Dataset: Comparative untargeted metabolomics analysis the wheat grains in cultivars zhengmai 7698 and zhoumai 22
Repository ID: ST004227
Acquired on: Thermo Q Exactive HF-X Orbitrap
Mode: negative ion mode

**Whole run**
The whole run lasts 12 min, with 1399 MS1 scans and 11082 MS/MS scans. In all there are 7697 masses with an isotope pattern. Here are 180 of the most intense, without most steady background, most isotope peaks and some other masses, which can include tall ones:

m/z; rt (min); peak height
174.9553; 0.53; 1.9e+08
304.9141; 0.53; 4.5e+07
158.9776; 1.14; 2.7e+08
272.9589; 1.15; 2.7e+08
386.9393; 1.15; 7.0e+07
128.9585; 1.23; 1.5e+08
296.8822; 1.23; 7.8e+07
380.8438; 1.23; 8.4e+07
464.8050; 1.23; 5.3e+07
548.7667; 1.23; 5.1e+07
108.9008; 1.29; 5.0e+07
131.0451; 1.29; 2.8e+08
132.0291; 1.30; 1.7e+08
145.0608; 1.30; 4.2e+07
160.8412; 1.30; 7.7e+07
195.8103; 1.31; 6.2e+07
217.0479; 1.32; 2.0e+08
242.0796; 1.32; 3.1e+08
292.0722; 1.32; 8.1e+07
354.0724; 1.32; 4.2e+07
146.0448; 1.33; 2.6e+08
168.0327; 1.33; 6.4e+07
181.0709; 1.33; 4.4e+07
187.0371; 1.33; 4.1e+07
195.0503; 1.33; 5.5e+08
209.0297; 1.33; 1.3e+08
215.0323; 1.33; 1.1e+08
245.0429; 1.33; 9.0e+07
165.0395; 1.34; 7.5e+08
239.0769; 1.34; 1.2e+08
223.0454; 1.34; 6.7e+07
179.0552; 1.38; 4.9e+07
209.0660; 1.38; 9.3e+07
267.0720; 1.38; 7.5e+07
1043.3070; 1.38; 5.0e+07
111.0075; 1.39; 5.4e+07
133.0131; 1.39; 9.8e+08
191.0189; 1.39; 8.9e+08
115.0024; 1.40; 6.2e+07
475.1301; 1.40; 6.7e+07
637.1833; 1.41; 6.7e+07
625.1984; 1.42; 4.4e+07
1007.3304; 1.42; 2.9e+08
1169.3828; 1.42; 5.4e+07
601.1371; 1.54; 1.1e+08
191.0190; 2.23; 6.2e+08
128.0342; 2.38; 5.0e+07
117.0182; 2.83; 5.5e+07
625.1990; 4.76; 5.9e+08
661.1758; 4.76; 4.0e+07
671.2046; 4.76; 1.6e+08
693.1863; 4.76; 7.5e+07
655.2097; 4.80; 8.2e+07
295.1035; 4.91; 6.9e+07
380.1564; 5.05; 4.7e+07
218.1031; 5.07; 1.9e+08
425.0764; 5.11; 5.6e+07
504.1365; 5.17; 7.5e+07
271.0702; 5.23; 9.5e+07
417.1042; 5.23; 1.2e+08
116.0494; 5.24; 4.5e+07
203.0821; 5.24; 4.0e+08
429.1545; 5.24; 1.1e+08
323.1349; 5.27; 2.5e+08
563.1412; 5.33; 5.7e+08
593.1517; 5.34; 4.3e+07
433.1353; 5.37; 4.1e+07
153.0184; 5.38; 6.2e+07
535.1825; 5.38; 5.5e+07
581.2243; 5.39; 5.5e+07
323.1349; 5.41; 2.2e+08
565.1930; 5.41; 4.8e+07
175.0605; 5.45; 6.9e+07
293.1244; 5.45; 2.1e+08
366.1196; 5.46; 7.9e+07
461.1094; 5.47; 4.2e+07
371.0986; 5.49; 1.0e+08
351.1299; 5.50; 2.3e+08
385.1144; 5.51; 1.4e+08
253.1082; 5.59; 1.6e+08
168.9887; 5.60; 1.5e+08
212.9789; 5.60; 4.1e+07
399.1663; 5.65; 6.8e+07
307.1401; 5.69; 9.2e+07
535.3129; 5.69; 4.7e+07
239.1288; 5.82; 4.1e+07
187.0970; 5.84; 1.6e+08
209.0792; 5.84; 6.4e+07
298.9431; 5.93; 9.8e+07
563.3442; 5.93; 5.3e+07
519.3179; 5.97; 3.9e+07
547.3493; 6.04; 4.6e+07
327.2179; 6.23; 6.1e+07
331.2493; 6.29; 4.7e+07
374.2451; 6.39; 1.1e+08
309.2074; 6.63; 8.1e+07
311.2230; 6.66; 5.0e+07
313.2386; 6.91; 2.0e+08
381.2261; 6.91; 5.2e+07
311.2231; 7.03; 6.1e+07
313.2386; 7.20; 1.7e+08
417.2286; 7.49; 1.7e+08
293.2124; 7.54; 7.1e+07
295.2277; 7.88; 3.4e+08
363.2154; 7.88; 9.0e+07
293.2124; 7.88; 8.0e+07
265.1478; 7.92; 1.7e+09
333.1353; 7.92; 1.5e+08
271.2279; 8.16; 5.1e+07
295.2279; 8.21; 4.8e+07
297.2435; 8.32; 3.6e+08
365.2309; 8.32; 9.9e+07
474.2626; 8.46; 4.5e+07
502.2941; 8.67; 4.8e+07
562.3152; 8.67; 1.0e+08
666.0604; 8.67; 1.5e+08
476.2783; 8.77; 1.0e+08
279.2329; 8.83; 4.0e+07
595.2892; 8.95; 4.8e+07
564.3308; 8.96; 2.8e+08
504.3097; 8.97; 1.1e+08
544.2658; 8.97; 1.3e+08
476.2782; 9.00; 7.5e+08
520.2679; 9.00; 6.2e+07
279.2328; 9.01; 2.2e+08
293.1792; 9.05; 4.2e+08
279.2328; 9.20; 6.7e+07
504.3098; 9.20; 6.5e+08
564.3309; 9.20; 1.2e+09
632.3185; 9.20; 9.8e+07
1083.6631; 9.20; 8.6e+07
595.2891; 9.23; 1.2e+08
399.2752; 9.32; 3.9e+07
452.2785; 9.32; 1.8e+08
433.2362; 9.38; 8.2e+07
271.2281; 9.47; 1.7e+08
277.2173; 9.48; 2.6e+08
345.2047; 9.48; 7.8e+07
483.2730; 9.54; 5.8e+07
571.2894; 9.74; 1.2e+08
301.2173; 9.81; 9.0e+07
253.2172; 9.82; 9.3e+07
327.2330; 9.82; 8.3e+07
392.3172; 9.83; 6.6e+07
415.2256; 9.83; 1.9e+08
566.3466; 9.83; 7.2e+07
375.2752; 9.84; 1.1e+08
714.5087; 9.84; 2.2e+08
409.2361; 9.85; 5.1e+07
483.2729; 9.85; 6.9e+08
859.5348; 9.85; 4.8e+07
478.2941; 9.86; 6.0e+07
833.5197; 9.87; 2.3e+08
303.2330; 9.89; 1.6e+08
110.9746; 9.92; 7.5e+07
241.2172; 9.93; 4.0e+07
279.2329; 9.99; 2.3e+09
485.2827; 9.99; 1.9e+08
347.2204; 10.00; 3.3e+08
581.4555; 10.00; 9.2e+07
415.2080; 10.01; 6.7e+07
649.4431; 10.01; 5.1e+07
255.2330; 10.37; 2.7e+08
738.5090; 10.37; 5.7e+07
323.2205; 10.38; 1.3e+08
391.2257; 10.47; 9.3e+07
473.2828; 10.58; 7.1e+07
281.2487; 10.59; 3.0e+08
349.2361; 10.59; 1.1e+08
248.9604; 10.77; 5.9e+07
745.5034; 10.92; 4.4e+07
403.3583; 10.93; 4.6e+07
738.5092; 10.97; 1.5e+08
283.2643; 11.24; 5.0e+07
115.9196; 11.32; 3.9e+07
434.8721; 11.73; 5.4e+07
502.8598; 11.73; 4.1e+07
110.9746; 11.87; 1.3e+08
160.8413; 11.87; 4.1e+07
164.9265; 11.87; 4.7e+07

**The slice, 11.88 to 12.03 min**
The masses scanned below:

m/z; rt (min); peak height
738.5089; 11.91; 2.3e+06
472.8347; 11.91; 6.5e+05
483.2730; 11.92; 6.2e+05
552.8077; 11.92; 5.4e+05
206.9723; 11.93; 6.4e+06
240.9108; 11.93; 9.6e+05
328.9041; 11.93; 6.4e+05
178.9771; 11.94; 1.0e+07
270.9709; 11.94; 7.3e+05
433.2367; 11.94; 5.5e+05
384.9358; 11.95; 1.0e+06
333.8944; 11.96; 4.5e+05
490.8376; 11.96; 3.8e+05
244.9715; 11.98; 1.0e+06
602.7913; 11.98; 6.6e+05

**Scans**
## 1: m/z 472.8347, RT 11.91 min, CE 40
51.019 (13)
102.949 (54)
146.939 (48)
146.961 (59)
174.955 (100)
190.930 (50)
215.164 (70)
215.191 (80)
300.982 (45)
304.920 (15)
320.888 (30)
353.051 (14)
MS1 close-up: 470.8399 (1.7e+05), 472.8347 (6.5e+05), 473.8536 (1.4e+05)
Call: Likely inorganic or metal-containing ion. Estimated probability 0.65.

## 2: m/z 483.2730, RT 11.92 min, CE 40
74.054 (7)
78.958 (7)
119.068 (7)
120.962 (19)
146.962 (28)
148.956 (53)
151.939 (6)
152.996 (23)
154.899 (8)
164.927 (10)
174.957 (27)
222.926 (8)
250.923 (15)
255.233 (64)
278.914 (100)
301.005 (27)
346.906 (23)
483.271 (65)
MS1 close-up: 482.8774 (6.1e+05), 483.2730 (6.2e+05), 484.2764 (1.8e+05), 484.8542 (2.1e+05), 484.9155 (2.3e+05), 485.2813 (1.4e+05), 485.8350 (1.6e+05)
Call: The ion is C22H44O9P-. Some main peaks are unassigned, so the spectrum may be mixed.

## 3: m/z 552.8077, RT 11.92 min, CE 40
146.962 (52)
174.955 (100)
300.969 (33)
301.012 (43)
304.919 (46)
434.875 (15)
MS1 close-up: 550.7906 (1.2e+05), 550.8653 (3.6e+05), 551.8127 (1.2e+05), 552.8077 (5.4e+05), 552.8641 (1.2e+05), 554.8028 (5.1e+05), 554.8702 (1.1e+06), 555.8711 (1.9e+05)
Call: Likely inorganic or metal-containing ion. Estimated probability 0.65.

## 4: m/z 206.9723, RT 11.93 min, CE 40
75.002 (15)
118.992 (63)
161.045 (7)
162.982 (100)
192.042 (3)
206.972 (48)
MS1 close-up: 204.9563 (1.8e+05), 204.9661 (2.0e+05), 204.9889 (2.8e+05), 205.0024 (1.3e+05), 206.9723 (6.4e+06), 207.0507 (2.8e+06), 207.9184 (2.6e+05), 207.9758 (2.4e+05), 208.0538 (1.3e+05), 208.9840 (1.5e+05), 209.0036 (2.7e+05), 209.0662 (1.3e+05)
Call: Precursor loses CO2 to 162.982. No confident formula. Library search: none.

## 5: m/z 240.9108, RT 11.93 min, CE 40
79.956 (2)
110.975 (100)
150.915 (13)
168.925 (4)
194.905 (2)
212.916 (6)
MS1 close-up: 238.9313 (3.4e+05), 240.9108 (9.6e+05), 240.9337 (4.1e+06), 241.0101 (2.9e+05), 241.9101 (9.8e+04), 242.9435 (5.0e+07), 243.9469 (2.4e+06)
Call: Likely inorganic or metal-containing ion. Estimated probability 0.80. The spectrum may be mixed.

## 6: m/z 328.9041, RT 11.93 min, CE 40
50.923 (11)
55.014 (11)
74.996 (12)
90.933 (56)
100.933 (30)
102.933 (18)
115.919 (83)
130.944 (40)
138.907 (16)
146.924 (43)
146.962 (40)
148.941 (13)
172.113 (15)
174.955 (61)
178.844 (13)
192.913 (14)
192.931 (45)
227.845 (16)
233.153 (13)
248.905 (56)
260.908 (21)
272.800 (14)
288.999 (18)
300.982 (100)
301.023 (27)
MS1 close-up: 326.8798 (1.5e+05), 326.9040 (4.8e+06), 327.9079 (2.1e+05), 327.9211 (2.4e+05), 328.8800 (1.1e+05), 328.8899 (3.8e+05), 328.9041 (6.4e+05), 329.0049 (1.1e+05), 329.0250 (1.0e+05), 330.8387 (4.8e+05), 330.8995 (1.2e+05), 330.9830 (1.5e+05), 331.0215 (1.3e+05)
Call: Likely inorganic or metal-containing ion. Estimated probability 0.80. The spectrum may be mixed.

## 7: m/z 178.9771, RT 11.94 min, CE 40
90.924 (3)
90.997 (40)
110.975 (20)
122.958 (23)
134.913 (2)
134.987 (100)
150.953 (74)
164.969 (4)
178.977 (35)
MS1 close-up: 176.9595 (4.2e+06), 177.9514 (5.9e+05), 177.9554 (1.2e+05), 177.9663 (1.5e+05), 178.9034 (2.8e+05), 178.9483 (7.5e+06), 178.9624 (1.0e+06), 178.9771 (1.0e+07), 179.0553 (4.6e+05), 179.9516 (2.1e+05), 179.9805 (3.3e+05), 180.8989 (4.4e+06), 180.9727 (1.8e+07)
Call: Likely inorganic or metal-containing ion. Estimated probability 0.80.

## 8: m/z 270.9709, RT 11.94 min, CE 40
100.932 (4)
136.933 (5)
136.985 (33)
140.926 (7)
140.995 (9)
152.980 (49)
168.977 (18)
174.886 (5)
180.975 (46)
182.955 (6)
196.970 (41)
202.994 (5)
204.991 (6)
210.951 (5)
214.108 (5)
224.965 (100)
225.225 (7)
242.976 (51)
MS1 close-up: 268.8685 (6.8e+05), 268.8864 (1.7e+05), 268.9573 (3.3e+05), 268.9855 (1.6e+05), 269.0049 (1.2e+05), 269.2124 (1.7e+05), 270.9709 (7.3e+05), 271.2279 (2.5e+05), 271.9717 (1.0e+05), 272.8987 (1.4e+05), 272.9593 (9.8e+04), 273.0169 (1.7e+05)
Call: Likely inorganic or metal-containing ion. Estimated probability 0.80.

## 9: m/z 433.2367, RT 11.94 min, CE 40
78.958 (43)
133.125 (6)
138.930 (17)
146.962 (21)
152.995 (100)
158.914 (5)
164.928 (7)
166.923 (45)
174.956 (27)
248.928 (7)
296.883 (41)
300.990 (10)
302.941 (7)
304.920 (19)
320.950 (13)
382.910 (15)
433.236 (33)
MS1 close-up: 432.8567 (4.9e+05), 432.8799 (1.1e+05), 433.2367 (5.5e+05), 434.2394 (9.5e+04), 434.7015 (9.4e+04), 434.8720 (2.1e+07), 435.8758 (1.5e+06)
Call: C21H38O7P-; most likely C21H39O7P as [M-H]-. No structure assigned. Some main peaks are unassigned, so the spectrum may be mixed. The spectrum may be mixed.

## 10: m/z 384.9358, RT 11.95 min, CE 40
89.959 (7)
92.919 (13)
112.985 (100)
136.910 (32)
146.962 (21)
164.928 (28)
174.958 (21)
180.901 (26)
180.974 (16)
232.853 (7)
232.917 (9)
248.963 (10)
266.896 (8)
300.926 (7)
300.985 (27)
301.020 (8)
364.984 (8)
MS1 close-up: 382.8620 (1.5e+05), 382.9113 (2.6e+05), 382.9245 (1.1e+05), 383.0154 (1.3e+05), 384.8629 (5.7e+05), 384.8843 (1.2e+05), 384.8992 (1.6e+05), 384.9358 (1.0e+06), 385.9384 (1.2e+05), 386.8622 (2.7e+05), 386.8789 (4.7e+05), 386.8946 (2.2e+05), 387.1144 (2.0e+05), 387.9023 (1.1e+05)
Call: Likely inorganic or metal-containing ion. Estimated probability 0.65.

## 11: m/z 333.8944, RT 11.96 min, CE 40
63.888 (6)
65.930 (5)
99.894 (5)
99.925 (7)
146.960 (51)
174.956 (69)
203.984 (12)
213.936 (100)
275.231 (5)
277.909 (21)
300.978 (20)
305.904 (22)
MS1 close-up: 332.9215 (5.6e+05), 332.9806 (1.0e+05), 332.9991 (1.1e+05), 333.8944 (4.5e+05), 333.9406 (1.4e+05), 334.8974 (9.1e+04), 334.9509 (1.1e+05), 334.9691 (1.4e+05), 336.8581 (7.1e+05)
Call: Likely inorganic or metal-containing ion. Estimated probability 0.80.

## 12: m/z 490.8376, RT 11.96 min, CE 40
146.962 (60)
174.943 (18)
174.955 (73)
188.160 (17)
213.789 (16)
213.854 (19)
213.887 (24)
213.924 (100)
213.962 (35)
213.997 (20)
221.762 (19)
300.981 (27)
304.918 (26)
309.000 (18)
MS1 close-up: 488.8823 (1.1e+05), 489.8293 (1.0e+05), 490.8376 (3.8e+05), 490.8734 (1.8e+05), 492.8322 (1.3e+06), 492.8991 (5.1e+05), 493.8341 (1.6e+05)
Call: Likely inorganic or metal-containing ion. Estimated probability 0.65.

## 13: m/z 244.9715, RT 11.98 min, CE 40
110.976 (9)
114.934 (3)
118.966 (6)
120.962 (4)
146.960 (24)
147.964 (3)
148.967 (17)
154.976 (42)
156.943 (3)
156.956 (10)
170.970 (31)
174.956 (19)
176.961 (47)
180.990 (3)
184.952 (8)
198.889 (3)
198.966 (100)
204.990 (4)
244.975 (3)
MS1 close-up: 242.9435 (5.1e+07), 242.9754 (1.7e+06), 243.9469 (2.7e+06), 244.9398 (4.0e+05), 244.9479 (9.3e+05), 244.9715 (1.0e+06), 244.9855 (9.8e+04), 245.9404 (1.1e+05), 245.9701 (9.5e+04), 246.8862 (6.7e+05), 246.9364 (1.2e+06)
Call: Likely inorganic or metal-containing ion. Estimated probability 0.80. The spectrum may be mixed.

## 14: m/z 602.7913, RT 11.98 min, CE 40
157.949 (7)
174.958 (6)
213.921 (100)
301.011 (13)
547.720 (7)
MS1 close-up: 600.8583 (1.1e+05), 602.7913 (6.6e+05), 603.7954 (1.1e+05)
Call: Likely inorganic or metal-containing ion. Estimated probability 0.65.

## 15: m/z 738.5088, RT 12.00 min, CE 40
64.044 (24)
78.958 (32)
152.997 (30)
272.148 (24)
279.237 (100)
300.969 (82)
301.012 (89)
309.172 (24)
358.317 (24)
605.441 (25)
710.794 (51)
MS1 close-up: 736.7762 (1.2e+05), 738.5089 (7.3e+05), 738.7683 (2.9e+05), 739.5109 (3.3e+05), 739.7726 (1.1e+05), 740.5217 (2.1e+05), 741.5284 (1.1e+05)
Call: Ion formula probably C41H73NO8P-. Some main peaks are unassigned, so the spectrum may be mixed.

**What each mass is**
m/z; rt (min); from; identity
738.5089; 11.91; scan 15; tentatively C41H73NO8P- (the spectrum may be mixed)
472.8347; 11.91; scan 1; probably an inorganic or metal-containing ion
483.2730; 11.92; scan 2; probably C22H44O9P- (the spectrum may be mixed)
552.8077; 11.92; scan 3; probably an inorganic or metal-containing ion
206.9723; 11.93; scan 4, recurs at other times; unassigned (perhaps background, or a peak's tail)
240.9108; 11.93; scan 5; probably an inorganic or metal-containing ion
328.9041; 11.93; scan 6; probably an inorganic or metal-containing ion
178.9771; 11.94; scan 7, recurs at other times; probably an inorganic or metal-containing ion (perhaps background, or a peak's tail)
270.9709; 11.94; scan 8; probably an inorganic or metal-containing ion
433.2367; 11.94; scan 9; probably C21H39O7P [M-H]- (the spectrum may be mixed)
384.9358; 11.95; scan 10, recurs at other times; probably an inorganic or metal-containing ion (perhaps background, or a peak's tail)
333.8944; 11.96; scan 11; probably an inorganic or metal-containing ion
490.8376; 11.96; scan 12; probably an inorganic or metal-containing ion
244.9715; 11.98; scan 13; probably an inorganic or metal-containing ion
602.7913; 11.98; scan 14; probably an inorganic or metal-containing ion